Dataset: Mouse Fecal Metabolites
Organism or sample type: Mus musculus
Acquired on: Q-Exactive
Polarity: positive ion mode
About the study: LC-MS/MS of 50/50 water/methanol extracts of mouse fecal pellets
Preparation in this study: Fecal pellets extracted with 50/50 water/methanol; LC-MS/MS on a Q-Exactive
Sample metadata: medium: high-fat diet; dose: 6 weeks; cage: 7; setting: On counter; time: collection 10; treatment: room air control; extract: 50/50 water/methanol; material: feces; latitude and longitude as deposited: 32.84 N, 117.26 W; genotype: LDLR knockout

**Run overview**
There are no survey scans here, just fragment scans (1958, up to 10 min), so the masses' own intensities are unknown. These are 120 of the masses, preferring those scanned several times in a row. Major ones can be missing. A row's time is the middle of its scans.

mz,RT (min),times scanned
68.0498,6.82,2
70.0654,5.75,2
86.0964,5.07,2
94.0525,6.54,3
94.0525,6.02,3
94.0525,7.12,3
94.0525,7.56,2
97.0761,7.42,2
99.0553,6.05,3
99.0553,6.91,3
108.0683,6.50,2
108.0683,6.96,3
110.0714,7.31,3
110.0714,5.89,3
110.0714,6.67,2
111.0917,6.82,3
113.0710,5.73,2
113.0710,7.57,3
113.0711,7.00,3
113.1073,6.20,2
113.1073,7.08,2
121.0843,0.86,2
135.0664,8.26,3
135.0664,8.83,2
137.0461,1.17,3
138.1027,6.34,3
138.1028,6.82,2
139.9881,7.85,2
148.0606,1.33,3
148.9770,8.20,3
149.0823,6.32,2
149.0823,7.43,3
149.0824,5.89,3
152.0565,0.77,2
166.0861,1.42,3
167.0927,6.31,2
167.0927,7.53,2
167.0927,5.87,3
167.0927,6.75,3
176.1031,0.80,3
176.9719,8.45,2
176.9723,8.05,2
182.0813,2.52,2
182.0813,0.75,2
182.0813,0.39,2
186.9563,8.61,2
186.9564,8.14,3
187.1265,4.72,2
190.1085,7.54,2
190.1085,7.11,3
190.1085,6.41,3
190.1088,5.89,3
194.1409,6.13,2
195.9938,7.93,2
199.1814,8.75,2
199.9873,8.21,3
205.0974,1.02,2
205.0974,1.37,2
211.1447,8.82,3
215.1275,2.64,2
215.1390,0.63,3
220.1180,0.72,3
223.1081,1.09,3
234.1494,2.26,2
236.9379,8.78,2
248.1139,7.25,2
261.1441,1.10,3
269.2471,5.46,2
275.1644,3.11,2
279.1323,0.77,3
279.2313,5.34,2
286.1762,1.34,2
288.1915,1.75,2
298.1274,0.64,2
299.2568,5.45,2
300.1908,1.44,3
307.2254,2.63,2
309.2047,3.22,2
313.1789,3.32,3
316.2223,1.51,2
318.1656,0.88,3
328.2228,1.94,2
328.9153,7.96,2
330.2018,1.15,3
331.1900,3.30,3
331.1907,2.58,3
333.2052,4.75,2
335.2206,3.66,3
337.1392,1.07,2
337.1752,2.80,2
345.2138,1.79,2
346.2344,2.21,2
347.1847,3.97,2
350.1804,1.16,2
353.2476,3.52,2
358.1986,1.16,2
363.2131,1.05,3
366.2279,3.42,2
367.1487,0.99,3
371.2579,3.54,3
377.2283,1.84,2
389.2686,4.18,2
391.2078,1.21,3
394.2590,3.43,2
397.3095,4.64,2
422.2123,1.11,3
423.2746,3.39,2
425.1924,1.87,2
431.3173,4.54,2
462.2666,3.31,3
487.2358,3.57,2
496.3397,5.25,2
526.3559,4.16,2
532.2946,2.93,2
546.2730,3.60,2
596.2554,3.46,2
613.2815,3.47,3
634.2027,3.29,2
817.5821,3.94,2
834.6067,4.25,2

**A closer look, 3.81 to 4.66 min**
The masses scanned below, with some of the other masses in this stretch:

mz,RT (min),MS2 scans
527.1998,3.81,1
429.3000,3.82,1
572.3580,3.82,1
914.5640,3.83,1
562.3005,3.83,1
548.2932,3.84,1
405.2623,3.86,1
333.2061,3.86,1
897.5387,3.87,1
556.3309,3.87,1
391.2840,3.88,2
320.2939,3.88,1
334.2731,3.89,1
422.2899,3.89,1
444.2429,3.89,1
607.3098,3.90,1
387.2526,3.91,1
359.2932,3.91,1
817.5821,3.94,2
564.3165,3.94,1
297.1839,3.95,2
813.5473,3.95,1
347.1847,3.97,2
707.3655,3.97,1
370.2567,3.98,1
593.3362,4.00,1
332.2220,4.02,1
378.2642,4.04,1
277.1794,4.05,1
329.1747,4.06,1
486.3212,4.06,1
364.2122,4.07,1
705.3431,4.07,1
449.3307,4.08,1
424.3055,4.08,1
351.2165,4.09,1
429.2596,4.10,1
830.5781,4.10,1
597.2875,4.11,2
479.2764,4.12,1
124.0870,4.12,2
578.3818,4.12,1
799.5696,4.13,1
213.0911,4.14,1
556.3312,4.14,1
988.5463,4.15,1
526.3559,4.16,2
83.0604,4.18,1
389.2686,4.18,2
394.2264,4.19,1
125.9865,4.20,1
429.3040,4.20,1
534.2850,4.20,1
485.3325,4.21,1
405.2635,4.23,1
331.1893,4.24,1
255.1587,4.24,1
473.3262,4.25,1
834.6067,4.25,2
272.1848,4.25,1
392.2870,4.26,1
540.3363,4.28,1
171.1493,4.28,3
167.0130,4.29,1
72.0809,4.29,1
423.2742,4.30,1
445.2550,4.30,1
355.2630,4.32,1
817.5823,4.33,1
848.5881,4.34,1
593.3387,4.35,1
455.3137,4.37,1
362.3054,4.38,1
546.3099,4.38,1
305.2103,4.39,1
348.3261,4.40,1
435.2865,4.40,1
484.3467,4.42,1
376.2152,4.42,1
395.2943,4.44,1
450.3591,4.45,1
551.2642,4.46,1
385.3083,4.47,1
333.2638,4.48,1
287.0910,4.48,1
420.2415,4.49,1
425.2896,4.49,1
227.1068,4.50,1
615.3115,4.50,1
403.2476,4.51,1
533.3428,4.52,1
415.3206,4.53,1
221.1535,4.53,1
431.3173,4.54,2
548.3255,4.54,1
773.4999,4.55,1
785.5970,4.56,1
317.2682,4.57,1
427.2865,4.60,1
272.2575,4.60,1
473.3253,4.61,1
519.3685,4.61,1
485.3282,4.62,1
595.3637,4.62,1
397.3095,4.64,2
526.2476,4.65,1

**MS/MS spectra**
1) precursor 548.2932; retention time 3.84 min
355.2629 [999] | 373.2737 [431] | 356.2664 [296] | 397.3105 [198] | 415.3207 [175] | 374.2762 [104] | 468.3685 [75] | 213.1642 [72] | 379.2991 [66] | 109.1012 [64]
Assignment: Fragments with one fitting formula: 109.1012 C8H13+. Formula: undetermined. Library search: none.

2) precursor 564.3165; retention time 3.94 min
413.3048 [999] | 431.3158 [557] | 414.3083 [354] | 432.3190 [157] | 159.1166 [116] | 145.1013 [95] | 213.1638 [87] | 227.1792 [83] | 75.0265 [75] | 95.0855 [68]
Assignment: Likely formula C27H46O9S ([M+NH4]+, ion C27H50NO9S+).

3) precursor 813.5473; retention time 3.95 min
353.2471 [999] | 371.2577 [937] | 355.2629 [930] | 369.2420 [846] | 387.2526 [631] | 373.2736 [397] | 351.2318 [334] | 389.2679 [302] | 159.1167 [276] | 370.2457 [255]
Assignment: Ion formula probably C48H77O10+. A better scan would help confirm this. Confidence 0.89.
Peak formulas, by exact mass:
- 389.2679 = C24H37O4+
- 387.2526 = C24H35O4+
- 373.2736 = C24H37O3+
- 371.2577 = C24H35O3+
- 369.2420 = C24H33O3+
- 355.2629 = C24H35O2+
- 353.2471 = C24H33O2+
- 351.2318 = C24H31O2+
- 159.1167 = C12H15+

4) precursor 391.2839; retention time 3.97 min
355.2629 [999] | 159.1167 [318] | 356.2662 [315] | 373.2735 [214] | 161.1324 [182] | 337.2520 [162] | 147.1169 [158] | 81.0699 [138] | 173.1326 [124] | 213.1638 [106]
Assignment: [M+H-H2O]+ of C24H40O5; probably cholic acid, CC(CCC(=O)O)C1CCC2C3C(O)CC4CC(O)CCC4(C)C3CC(O)C12C or a near isomer. Confidence 0.74.
Structure candidates, most likely first:
- 0.35 cholic acid, CC(CCC(=O)O)C1CCC2C3C(O)CC4CC(O)CCC4(C)C3CC(O)C12C as [M+H-H2O]+
- 0.04 CC(CCC(=O)O)C1CCC2C3CCC4CC(O)CCC4(C)C34OC4CC12C as [M+H]+
- 0.04 3beta-Hydroxy-11-oxo-5beta-cholan-24-oic Acid, CC(CCC(=O)O)C1CCC2C3CCC4CC(O)CCC4(C)C3C(=O)CC12C as [M+H]+
- 0.04 CC(CCC(=O)O)C1CCC2C3C(O)CC4CC(O)CCC4(C)C3C(O)CC12C as [M+H-H2O]+
- 0.04 3alpha,12alpha,15alpha-Trihydroxy-5beta-cholan-24-oic Acid, CC(CCC(=O)O)C1CC(O)C2C3CCC4CC(O)CCC4(C)C3CC(O)C12C as [M+H-H2O]+
- 0.49 something else
Peak formulas, by exact mass:
- 373.2735 = C24H37O3+
- 355.2629 = C24H35O2+
- 337.2520 = C24H33O+
- 213.1638 = C16H21+
- 173.1326 = C13H17+
- 161.1324 = C12H17+
- 159.1167 = C12H15+
- 147.1169 = C11H15+
- 81.0699 = C6H9+

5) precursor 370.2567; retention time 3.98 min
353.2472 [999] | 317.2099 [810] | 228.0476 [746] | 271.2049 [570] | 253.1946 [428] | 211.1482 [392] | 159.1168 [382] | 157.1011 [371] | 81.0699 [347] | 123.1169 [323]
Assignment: Likely formula C20H32O5 ([M+NH4]+, ion C20H36NO5+). Confidence 0.93.
Peak formulas, by exact mass:
- 317.2099 = C20H29O3+
- 271.2049 = C19H27O+
- 253.1946 = C19H25+
- 159.1168 = C12H15+
- 157.1011 = C12H13+
- 123.1169 = C9H15+
- 81.0699 = C6H9+

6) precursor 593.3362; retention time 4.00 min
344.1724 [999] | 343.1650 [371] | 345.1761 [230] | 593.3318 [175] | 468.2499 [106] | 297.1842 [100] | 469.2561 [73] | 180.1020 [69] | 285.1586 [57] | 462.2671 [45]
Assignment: [M+H]+ of C33H44N4O6; best candidate, uncertain: Urobilinogen, CCC1=C(C)C(Cc2[nH]c(Cc3[nH]c(CC4NC(=O)C(C)=C4CC)c(C)c3CCC(=O)O)c(CCC(=O)O)c2C)NC1=O. Confidence 0.53. Class: Tetrapyrroles and derivatives.
Structure candidates for C33H44N4O6 [M+H]+, most likely first:
- 0.53 Urobilinogen, CCC1=C(C)C(Cc2[nH]c(Cc3[nH]c(CC4NC(=O)C(C)=C4CC)c(C)c3CCC(=O)O)c(CCC(=O)O)c2C)NC1=O
- 0.08 CCC=C(C)C(CC1=NC(=Cc2[nH]c(CC3NC(=O)C(C)=C3CC)c(C)c2CCC(=O)O)C(CCC(=O)O)=C1C)NC=O
- 0.04 CCC1=C(C)C(Cc2[nH]c(Cc3[nH]c(CC4NC(=O)C(CC)=C4C)c(C)c3CCC(=O)O)c(CCC(=O)O)c2C)NC1=O
- 0.35 something else
Peak formulas, by exact mass:
- 593.3318 = C33H45N4O6+ (precursor)
- 469.2561 = C28H37O6+
- 468.2499 = C26H34N3O5+
- 344.1724 = C19H24N2O4+•
- 343.1650 = C19H23N2O4+
- 297.1842 = C20H25O2+
- 285.1586 = C17H21N2O2+
- 180.1020 = C10H14NO2+

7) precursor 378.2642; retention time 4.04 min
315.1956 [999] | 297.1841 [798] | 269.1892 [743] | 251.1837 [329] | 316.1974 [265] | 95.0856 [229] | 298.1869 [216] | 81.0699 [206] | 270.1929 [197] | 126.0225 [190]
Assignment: Likely formula C22H32O4 ([M+NH4]+, ion C22H36NO4+). Confidence 0.86.
Peak formulas, by exact mass:
- 315.1956 = C20H27O3+
- 297.1841 = C20H25O2+
- 269.1892 = C19H25O+
- 95.0856 = C7H11+
- 81.0699 = C6H9+

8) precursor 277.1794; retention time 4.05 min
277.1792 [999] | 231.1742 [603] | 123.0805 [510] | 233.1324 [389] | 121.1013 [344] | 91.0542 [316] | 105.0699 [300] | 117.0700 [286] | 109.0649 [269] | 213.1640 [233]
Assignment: Losses from the precursor: CH2O2 to 231.1742, CH2O2 + H2O to 213.1640. Fragments with one fitting formula: 121.1013 C9H13+, 117.0700 C9H9+, 105.0699 C8H9+, 91.0542 C7H7+. Formula: undetermined. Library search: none.

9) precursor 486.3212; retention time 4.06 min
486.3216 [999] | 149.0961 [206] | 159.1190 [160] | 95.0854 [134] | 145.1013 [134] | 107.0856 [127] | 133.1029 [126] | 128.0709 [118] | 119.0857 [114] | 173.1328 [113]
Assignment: Ion formula probably C29H44NO5+. Confidence 0.78.
Peak formulas, by exact mass:
- 486.3216 = C29H44NO5+ (precursor)
- 173.1328 = C13H17+
- 149.0961 = C10H13O+
- 145.1013 = C11H13+
- 128.0709 = C6H10NO2+
- 119.0857 = C9H11+
- 107.0856 = C8H11+
- 95.0854 = C7H11+

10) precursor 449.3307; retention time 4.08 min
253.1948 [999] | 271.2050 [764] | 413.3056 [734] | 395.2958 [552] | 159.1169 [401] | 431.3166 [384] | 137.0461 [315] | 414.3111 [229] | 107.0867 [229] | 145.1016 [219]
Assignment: Fragments with one fitting formula: 159.1169 C12H15+, 145.1016 C11H13+. Formula: undetermined. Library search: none.

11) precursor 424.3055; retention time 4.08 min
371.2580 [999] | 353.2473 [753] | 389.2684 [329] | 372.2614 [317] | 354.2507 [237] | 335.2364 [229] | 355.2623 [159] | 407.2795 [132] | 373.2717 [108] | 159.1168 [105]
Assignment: [M+NH4]+ of C24H38O5; probably 3-alpha-7-beta-12-keto, CC(CCC(=O)O)C1CCC2C3C(O)CC4CC(O)CCC4(C)C3CC(=O)C12C or a near isomer. Confidence 0.83.
Structure candidates for C24H38O5 [M+NH4]+, most likely first:
- 0.46 3-alpha-7-beta-12-keto, CC(CCC(=O)O)C1CCC2C3C(O)CC4CC(O)CCC4(C)C3CC(=O)C12C
- 0.05 CC(CCC(=O)O)C1CCC2C3C(=O)C(O)C4CC(O)CCC4(C)C3CCC12C
- 0.04 3alpha,12beta-Dihydroxy-11-oxo-5beta-cholan-24-oic Acid, CC(CCC(=O)O)C1CCC2C3CCC4CC(O)CCC4(C)C3C(=O)C(O)C12C
- 0.03 CC(CCC(=O)O)C1CCC2C3OC(=O)CC4CC(O)CCC4(C)C3CCC12C
- 0.03 CC(CCC(=O)O)C1CC(=O)C2C3CCC4CC(O)CCC4(C)C3CC(O)C12C
- 0.39 something else
Peak formulas, by exact mass:
- 407.2795 = C24H39O5+
- 389.2684 = C24H37O4+
- 371.2580 = C24H35O3+
- 353.2473 = C24H33O2+
- 335.2364 = C24H31O+
- 159.1168 = C12H15+

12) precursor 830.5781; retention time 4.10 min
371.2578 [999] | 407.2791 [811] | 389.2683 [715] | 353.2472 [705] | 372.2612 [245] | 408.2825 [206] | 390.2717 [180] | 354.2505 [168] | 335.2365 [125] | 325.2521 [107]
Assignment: Comes out with scan 11, and the two masses fit one molecule, C24H38O5, as [M+NH4]+ there and [2M+NH4]+ here. Without that clue: [2M+NH4]+ of C24H38O5; probably 3-Dehydrocholic acid, CC(CCC(=O)O)C1CCC2C3C(O)CC4CC(=O)CCC4(C)C3CC(O)C12C or a near isomer. This ion alone may not settle the call. Confidence 0.77.
Peak formulas, by exact mass:
- 407.2791 = C24H39O5+
- 389.2683 = C24H37O4+
- 371.2578 = C24H35O3+
- 353.2472 = C24H33O2+
- 335.2365 = C24H31O+
- 325.2521 = C23H33O+

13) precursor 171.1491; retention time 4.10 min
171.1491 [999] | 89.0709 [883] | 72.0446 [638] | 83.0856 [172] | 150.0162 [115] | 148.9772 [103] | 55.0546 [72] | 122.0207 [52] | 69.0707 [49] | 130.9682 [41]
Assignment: [M+H]+ of C9H18N2O; best candidate, uncertain: 3-Cyclohexyl-1,1-dimethylurea, CN(C)C(=O)NC1CCCCC1. Confidence 0.62.
Structure candidates for C9H18N2O [M+H]+, most likely first:
- 0.62 3-Cyclohexyl-1,1-dimethylurea, CN(C)C(=O)NC1CCCCC1
- 0.38 something else
Peak formulas, by exact mass:
- 171.1491 = C9H19N2O+ (precursor)
- 89.0709 = C3H9N2O+
- 83.0856 = C6H11+
- 72.0446 = C3H6NO+
- 69.0707 = C5H9+
- 55.0546 = C4H7+

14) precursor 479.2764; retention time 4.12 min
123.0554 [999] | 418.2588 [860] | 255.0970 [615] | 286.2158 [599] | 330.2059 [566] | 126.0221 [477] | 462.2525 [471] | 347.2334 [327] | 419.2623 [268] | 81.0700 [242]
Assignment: Ion formula probably C25H39N2O7+. Confidence 0.74.
Peak formulas, by exact mass:
- 418.2588 = C24H36NO5+
- 347.2334 = C20H31N2O3+
- 330.2059 = C20H28NO3+
- 286.2158 = C19H28NO+
- 255.0970 = C11H15N2O5+
- 123.0554 = C6H7N2O+
- 81.0700 = C6H9+

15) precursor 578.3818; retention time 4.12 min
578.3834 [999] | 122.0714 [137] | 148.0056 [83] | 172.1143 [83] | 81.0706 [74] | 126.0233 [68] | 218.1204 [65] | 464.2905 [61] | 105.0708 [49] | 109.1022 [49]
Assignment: Fragments with one fitting formula: 109.1022 C8H13+, 105.0708 C8H9+, 81.0706 C6H9+. Formula: undetermined. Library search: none.

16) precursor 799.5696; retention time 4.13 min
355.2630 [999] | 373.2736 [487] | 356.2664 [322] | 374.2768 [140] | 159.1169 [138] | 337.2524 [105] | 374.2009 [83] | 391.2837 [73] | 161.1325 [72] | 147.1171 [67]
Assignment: Ion formula probably C48H79O9+. This ion alone may not settle the call. Confidence 0.77.
Peak formulas, by exact mass:
- 391.2837 = C24H39O4+
- 373.2736 = C24H37O3+
- 355.2630 = C24H35O2+
- 337.2524 = C24H33O+
- 161.1325 = C12H17+
- 159.1169 = C12H15+
- 147.1171 = C11H15+

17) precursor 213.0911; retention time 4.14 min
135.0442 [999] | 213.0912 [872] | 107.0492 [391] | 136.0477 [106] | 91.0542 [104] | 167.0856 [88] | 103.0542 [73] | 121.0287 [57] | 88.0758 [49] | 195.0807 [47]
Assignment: [M+H]+ of C14H12O2; best candidate, uncertain: Pinosylvin, Oc1cc(O)cc(C=Cc2ccccc2)c1. Confidence 0.62.
Structure candidates for C14H12O2 [M+H]+, most likely first:
- 0.62 Pinosylvin, Oc1cc(O)cc(C=Cc2ccccc2)c1
- 0.04 2-phenyl-2,3-dihydro-1-benzofuran-4-ol, Oc1cccc2c1CC(c1ccccc1)O2
- 0.34 something else
Peak formulas, by exact mass:
- 213.0912 = C14H13O2+ (precursor)
- 195.0807 = C14H11O+
- 167.0856 = C13H11+
- 135.0442 = C8H7O2+
- 121.0287 = C7H5O2+
- 107.0492 = C7H7O+
- 103.0542 = C8H7+
- 91.0542 = C7H7+

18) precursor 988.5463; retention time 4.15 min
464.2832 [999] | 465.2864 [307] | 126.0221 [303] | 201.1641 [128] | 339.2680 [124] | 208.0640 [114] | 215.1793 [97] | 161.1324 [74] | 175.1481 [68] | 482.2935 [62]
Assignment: Fragments with one fitting formula: 161.1324 C12H17+. Formula: undetermined. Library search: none.

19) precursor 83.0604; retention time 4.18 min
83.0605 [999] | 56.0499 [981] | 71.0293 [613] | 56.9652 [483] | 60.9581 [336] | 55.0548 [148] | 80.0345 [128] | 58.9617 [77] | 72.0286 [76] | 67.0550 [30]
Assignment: Ion formula C4H7N2+; adduct and structure open. A better scan would help confirm this.

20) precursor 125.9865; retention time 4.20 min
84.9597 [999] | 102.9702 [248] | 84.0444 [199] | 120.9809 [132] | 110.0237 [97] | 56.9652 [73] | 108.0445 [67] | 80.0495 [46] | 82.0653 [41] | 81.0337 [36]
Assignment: Reads as calcium adduct ion (CaC3H4NO2+). Confidence 0.65.

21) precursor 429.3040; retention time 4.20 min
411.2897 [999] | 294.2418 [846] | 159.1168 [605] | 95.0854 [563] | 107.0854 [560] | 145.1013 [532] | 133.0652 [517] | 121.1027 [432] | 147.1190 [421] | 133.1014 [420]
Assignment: Ion formula probably C21H41N4O5+. The call may need more than this one scan. Confidence 0.58.
Peak formulas, by exact mass:
- 294.2418 = C18H32NO2+
- 159.1168 = C12H15+
- 145.1013 = C11H13+
- 133.1014 = C10H13+
- 133.0652 = C9H9O+
- 107.0854 = C8H11+
- 95.0854 = C7H11+

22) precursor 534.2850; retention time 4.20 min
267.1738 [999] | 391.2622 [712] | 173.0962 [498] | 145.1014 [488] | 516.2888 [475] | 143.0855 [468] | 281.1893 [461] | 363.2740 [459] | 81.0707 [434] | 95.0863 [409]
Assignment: Fragments with one fitting formula: 145.1014 C11H13+, 143.0855 C11H11+, 95.0863 C7H11+, 81.0707 C6H9+. Formula: undetermined. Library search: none.

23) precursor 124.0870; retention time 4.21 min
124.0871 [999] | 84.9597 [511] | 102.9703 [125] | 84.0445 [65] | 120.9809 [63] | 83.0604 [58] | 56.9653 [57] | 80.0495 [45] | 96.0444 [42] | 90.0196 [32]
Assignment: Ion formula probably C6H10N3+. The call may need more than this one scan.

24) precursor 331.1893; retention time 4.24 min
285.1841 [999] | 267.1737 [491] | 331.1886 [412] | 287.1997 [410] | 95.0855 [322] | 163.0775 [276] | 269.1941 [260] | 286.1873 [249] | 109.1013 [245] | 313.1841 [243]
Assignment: Ion formula C20H27O4+; adduct and structure open. A better scan would help confirm this.

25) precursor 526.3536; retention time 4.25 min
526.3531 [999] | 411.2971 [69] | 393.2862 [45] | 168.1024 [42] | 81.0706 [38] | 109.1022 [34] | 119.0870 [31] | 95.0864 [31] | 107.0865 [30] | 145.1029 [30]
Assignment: Ion formula probably C32H48NO5+. This ion alone may not settle the call. Confidence 0.61.
Peak formulas, by exact mass:
- 526.3531 = C32H48NO5+ (precursor)
- 411.2971 = C23H41NO5+•
- 393.2862 = C23H39NO4+•
- 168.1024 = C9H14NO2+
- 109.1022 = C8H13+
- 107.0865 = C8H11+
- 95.0864 = C7H11+
- 81.0706 = C6H9+

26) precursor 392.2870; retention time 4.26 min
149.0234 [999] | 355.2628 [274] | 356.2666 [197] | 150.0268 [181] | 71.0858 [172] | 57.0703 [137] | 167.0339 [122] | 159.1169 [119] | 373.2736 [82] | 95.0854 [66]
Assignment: Ion formula C24H39O4+; adduct and structure open. What was isolated is the M+1 isotope of that ion. Confidence 0.97.

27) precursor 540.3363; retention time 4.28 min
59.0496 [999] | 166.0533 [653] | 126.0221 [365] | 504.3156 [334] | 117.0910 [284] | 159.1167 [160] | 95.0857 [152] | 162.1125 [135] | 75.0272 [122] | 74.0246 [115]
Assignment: Ion formula probably C29H50NO6S+. Confidence 0.54.
Peak formulas, by exact mass:
- 504.3156 = C29H46NO4S+
- 166.0533 = C5H12NO3S+
- 162.1125 = C7H16NO3+
- 159.1167 = C12H15+
- 126.0221 = C2H8NO3S+
- 117.0910 = C6H13O2+
- 95.0857 = C7H11+
- 75.0272 = C3H7S+
- 74.0246 = C2H4NO2+
- 59.0496 = C3H7O+

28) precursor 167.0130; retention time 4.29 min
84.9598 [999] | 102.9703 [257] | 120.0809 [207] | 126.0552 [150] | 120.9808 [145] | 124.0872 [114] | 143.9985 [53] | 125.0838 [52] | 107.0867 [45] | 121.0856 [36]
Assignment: Reads as calcium adduct ion (CaC5H7N2O2+). A better scan would help confirm this. Confidence 0.87.

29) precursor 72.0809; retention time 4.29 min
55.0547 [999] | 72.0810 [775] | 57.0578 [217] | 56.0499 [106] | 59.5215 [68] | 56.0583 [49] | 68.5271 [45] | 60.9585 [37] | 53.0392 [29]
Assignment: Likely formula C4H9N ([M+H]+, ion C4H10N+). Confidence 0.87.
Peak formulas, by exact mass:
- 72.0810 = C4H10N+ (precursor)
- 56.0499 = C3H6N+
- 55.0547 = C4H7+

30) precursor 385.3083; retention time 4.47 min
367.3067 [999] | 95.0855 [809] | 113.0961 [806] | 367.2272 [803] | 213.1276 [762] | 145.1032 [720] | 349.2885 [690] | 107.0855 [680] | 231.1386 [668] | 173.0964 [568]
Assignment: Ion formula probably C26H41O2+.

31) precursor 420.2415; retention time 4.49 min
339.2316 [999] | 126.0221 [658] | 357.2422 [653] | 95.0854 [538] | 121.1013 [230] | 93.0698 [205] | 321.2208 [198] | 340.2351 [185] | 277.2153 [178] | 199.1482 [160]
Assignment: Likely formula C20H37NO6S ([M+H]+, ion C20H38NO6S+). A better scan would help confirm this. Confidence 0.75.
Peak formulas, by exact mass:
- 277.2153 = C18H29O2+
- 199.1482 = C15H19+
- 126.0221 = C2H8NO3S+
- 121.1013 = C9H13+
- 95.0854 = C7H11+
- 93.0698 = C7H9+

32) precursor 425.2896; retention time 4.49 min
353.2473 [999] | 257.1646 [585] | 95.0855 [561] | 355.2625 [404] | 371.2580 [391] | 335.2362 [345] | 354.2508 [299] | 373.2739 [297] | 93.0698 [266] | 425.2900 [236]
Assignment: Likely formula C24H40O6 ([M+H]+, ion C24H41O6+). Confidence 0.94.
Structure candidates for C24H40O6 [M+H]+, most likely first:
- 0.25 CC(CCC(=O)O)C1CCC2C3C(O)C(O)C4CC(O)CCC4(C)C3CC(O)C12C
- 0.07 CC(CCC(=O)O)C1CCC2C3C(O)C(O)C4CC(O)C(O)CC4(C)C3CCC12C
- 0.05 CC(CCC(=O)O)C1(O)CCC2C3C(O)CC4(O)CC(O)CCC4(C)C3CCC21C
- 0.04 CC(CC(O)C(=O)O)C1CCC2C3C(O)C(O)C4CC(O)CCC4(C)C3CCC12C (in silico)
- 0.59 something else
Peak formulas, by exact mass:
- 425.2900 = C24H41O6+ (precursor)
- 371.2580 = C24H35O3+
- 353.2473 = C24H33O2+
- 335.2362 = C24H31O+
- 95.0855 = C7H11+
- 93.0698 = C7H9+

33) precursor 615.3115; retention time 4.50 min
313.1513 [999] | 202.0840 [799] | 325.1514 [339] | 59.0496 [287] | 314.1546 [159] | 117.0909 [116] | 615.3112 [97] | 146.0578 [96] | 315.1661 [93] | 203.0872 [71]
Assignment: [M+Na]+ of C33H44N4O6; best candidate, uncertain: Urobilinogen, CCC1=C(C)C(Cc2[nH]c(Cc3[nH]c(CC4NC(=O)C(C)=C4CC)c(C)c3CCC(=O)O)c(CCC(=O)O)c2C)NC1=O. Confidence 0.54.
Structure candidates for C33H44N4O6 [M+Na]+, most likely first:
- 0.54 Urobilinogen, CCC1=C(C)C(Cc2[nH]c(Cc3[nH]c(CC4NC(=O)C(C)=C4CC)c(C)c3CCC(=O)O)c(CCC(=O)O)c2C)NC1=O
- 0.16 CCC1=C(C)C(Cc2[nH]c(Cc3[nH]c(CC4NC(=O)C(CC)=C4C)c(C)c3CCC(=O)O)c(CCC(=O)O)c2C)NC1=O
- 0.30 something else
Peak formulas, by exact mass:
- 615.3112 = C33H44N4NaO6+ (precursor)
- 202.0840 = C10H13NNaO2+
- 146.0578 = C7H9NNaO+
- 117.0909 = C6H13O2+
- 59.0496 = C3H7O+

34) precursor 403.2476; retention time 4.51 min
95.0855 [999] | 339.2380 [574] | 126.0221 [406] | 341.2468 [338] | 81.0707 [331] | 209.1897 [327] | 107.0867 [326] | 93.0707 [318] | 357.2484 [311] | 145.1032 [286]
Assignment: Ion formula C24H35O5+; adduct and structure open. A better scan would help confirm this.

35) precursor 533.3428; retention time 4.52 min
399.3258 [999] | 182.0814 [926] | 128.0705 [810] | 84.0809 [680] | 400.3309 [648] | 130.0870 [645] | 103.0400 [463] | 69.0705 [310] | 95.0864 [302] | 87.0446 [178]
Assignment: Fragments with one fitting formula: 130.0870 C6H12NO2+, 103.0400 C4H7O3+, 95.0864 C7H11+, 87.0446 C4H7O2+, 84.0809 C5H10N+, 69.0705 C5H9+. Formula: undetermined. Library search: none.

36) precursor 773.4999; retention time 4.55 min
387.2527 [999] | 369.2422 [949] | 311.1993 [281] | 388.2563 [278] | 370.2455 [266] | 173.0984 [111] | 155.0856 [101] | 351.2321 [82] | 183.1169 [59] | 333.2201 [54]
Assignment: Ion formula probably C48H69O8+. Confidence 0.69.
Peak formulas, by exact mass:
- 387.2527 = C24H35O4+
- 369.2422 = C24H33O3+
- 351.2321 = C24H31O2+
- 333.2201 = C24H29O+
- 311.1993 = C21H27O2+
- 183.1169 = C14H15+
- 155.0856 = C12H11+

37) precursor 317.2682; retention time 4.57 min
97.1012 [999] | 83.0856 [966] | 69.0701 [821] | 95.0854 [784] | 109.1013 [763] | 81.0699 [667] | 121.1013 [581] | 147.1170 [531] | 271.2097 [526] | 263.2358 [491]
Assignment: Likely formula C18H36O4 ([M+H]+, ion C18H37O4+). Confidence 0.95.
Peak formulas, by exact mass:
- 263.2358 = C18H31O+
- 147.1170 = C11H15+
- 121.1013 = C9H13+
- 109.1013 = C8H13+
- 97.1012 = C7H13+
- 95.0854 = C7H11+
- 83.0856 = C6H11+
- 81.0699 = C6H9+
- 69.0701 = C5H9+

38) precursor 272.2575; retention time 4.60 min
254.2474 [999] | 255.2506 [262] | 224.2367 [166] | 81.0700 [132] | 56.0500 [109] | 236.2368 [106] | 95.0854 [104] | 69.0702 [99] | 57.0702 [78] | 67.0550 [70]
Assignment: Likely formula C16H33NO2 ([M+H]+, ion C16H34NO2+). Confidence 0.93.
Peak formulas, by exact mass:
- 254.2474 = C16H32NO+
- 236.2368 = C16H30N+
- 224.2367 = C15H30N+
- 95.0854 = C7H11+
- 81.0700 = C6H9+
- 69.0702 = C5H9+
- 67.0550 = C5H7+
- 57.0702 = C4H9+
- 56.0500 = C3H6N+

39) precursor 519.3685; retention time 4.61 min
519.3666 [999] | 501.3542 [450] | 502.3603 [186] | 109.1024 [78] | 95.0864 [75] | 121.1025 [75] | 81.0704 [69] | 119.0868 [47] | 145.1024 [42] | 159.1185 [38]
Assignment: Likely formula C29H52O6 ([M+Na]+, ion C29H52NaO6+). Confidence 0.92.
Structure candidates for C29H52O6 [M+Na]+, most likely first:
- 0.17 CCC(CCC(C)C1C(O)C(O)C2C1(C)CCC1C3(C)CCC(O)CC3C(O)CC12O)C(C)CO
- 0.83 something else
Peak formulas, by exact mass:
- 519.3666 = C29H52NaO6+ (precursor)
- 501.3542 = C29H50NaO5+
- 95.0864 = C7H11+
- 81.0704 = C6H9+

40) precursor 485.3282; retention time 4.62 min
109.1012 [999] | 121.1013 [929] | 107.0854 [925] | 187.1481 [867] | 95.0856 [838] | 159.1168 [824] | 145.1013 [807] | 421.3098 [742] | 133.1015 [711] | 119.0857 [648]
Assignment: Ion formula probably C30H45O5+. Confidence 0.78.
Peak formulas, by exact mass:
- 421.3098 = C29H41O2+
- 187.1481 = C14H19+
- 159.1168 = C12H15+
- 145.1013 = C11H13+
- 133.1015 = C10H13+
- 121.1013 = C9H13+
- 119.0857 = C9H11+
- 109.1012 = C8H13+
- 107.0854 = C8H11+
- 95.0856 = C7H11+

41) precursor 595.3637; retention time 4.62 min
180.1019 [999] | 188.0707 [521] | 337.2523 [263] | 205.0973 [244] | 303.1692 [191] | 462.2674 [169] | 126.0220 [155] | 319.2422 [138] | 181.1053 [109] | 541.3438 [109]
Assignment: Formula: undetermined. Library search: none.

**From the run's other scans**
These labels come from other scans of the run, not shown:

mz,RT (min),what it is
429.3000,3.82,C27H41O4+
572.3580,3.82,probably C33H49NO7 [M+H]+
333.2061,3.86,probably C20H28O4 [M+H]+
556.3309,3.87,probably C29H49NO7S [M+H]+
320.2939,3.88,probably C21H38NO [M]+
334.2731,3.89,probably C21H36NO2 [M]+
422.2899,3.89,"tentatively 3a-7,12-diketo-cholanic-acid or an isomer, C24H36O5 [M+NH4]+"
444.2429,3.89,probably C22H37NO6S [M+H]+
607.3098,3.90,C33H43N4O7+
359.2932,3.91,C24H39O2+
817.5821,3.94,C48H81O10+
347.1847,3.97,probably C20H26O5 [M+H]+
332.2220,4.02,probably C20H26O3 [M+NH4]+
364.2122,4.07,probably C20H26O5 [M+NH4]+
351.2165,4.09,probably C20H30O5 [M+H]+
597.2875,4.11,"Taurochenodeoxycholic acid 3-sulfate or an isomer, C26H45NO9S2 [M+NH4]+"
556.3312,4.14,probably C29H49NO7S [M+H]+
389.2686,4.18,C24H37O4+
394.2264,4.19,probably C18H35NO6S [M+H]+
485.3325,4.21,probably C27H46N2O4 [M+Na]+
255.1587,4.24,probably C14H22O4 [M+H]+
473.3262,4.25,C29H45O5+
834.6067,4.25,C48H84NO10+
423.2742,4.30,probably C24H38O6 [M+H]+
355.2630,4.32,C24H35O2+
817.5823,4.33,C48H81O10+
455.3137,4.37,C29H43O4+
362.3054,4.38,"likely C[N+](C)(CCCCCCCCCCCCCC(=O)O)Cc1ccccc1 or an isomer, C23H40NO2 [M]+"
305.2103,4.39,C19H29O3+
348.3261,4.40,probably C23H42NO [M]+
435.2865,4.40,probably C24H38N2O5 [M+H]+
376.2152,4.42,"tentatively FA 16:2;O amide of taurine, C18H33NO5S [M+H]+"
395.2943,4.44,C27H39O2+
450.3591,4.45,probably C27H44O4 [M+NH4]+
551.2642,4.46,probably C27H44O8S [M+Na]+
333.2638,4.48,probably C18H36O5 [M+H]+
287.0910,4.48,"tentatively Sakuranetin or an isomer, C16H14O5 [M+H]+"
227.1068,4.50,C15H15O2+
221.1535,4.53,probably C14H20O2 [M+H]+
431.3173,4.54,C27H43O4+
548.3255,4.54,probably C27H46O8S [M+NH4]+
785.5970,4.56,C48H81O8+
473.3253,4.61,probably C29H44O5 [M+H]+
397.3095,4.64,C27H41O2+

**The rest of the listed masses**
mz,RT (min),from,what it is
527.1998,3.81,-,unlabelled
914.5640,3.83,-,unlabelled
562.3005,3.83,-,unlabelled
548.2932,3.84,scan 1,unlabelled
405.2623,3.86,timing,"probably [M+H]+ of the molecule that gives 422.2899 (tentatively 3a-7,12-diketo-cholanic-acid or an isomer)"
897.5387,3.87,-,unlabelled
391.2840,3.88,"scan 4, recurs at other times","likely cholic acid or an isomer, C24H40O5 [M+H-H2O]+ (perhaps background, or a peak's tail)"
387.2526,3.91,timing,"probably [M+H-H2O]+ of the molecule that gives 422.2899 (tentatively 3a-7,12-diketo-cholanic-acid or an isomer)"
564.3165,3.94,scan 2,probably C27H46O9S [M+NH4]+
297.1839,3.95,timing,probably [M+H-H2O]+ of the molecule that gives 332.2220 (C20H26O3)
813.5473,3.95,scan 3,tentatively C48H77O10+
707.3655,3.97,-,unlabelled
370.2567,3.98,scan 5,probably C20H32O5 [M+NH4]+
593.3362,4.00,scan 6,"tentatively Urobilinogen, C33H44N4O6 [M+H]+"
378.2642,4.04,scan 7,probably C22H32O4 [M+NH4]+
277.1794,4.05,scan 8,unlabelled
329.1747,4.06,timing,probably [M+H-H2O]+ of the molecule that gives 364.2122 (C20H26O5)
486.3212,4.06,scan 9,tentatively C29H44NO5+
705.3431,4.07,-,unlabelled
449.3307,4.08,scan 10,unlabelled
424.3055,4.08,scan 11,"likely 3-alpha-7-beta-12-keto or an isomer, C24H38O5 [M+NH4]+"
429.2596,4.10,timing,probably [M+Na]+ of the molecule that gives 424.3055 (likely 3-alpha-7-beta-12-keto or an isomer)
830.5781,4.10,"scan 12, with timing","likely 3-Dehydrocholic acid or an isomer, C24H38O5 [2M+NH4]+, though it may just be [2M+NH4]+ of the molecule that gives 424.3055 (likely 3-alpha-7-beta-12-keto or an isomer)"
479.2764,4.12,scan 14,tentatively C25H39N2O7+
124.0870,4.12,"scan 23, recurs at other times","tentatively C6H10N3+ (perhaps background, or a peak's tail)"
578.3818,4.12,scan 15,unlabelled
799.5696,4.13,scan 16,tentatively C48H79O9+
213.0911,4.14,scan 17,"tentatively Pinosylvin, C14H12O2 [M+H]+"
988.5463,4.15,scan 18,unlabelled
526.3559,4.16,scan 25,tentatively C32H48NO5+
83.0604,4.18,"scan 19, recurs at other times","probably C4H7N2+ (perhaps background, or a peak's tail)"
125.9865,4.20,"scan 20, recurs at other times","probably a calcium adduct ion (perhaps background, or a peak's tail)"
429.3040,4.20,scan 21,tentatively C21H41N4O5+
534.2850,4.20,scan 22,unlabelled
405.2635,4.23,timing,probably [M+H-H2O]+ of the molecule that gives 423.2742 (C24H38O6)
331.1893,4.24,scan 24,probably C20H27O4+
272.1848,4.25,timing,probably [M+NH4]+ of the molecule that gives 255.1587 (C14H22O4)
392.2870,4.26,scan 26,perhaps an isotope peak of C24H39O4+
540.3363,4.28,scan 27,tentatively C29H50NO6S+
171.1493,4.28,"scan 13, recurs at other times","tentatively 3-Cyclohexyl-1,1-dimethylurea, C9H18N2O [M+H]+ (perhaps background, or a peak's tail)"
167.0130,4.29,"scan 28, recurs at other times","probably a calcium adduct ion (perhaps background, or a peak's tail)"
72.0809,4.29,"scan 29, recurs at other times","probably C4H9N [M+H]+ (perhaps background, or a peak's tail)"
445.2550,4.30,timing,probably [M+Na]+ of the molecule that gives 423.2742 (C24H38O6)
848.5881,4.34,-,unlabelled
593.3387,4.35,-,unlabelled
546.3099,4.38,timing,probably [M+NH4]+ of the molecule that gives 551.2642 (C27H44O8S)
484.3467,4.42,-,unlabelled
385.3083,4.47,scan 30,tentatively C26H41O2+
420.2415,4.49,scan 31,probably C20H37NO6S [M+H]+
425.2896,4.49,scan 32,probably C24H40O6 [M+H]+
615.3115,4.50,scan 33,"tentatively Urobilinogen, C33H44N4O6 [M+Na]+"
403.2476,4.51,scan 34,probably C24H35O5+
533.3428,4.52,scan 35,unlabelled
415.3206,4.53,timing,probably [M+H-H2O]+ of the molecule that gives 450.3591 (C27H44O4)
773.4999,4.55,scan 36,tentatively C48H69O8+
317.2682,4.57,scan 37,probably C18H36O4 [M+H]+
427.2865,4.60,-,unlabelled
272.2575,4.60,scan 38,probably C16H33NO2 [M+H]+
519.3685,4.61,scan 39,probably C29H52O6 [M+Na]+
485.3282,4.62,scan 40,tentatively C30H45O5+
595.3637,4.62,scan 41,unlabelled
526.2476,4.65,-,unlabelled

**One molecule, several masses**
- At 3.89 min, 3 masses probably come from one molecule, tentatively 3a-7,12-diketo-cholanic-acid or an isomer (C24H36O5): 422.2899 [M+NH4]+, 405.2623 [M+H]+ and 387.2526 [M+H-H2O]+.
- At 4.02 min, 2 masses probably come from one molecule, C20H26O3: 332.2220 [M+NH4]+ and 297.1839 [M+H-H2O]+.
- At 4.07 min, 2 masses probably come from one molecule, C20H26O5: 364.2122 [M+NH4]+ and 329.1747 [M+H-H2O]+.
- At 4.08 min, 2 masses probably come from one molecule, likely 3-alpha-7-beta-12-keto or an isomer (C24H38O5): 424.3055 [M+NH4]+ and 429.2596 [M+Na]+.
- At 4.24 min, 2 masses probably come from one molecule, C14H22O4: 255.1587 [M+H]+ and 272.1848 [M+NH4]+.
- At 4.30 min, 3 masses probably come from one molecule, C24H38O6: 423.2742 [M+H]+, 445.2550 [M+Na]+ and 405.2635 [M+H-H2O]+.
- At 4.45 min, 2 masses probably come from one molecule, C27H44O4: 450.3591 [M+NH4]+ and 415.3206 [M+H-H2O]+.
- At 4.46 min, 2 masses probably come from one molecule, C27H44O8S: 551.2642 [M+Na]+ and 546.3099 [M+NH4]+.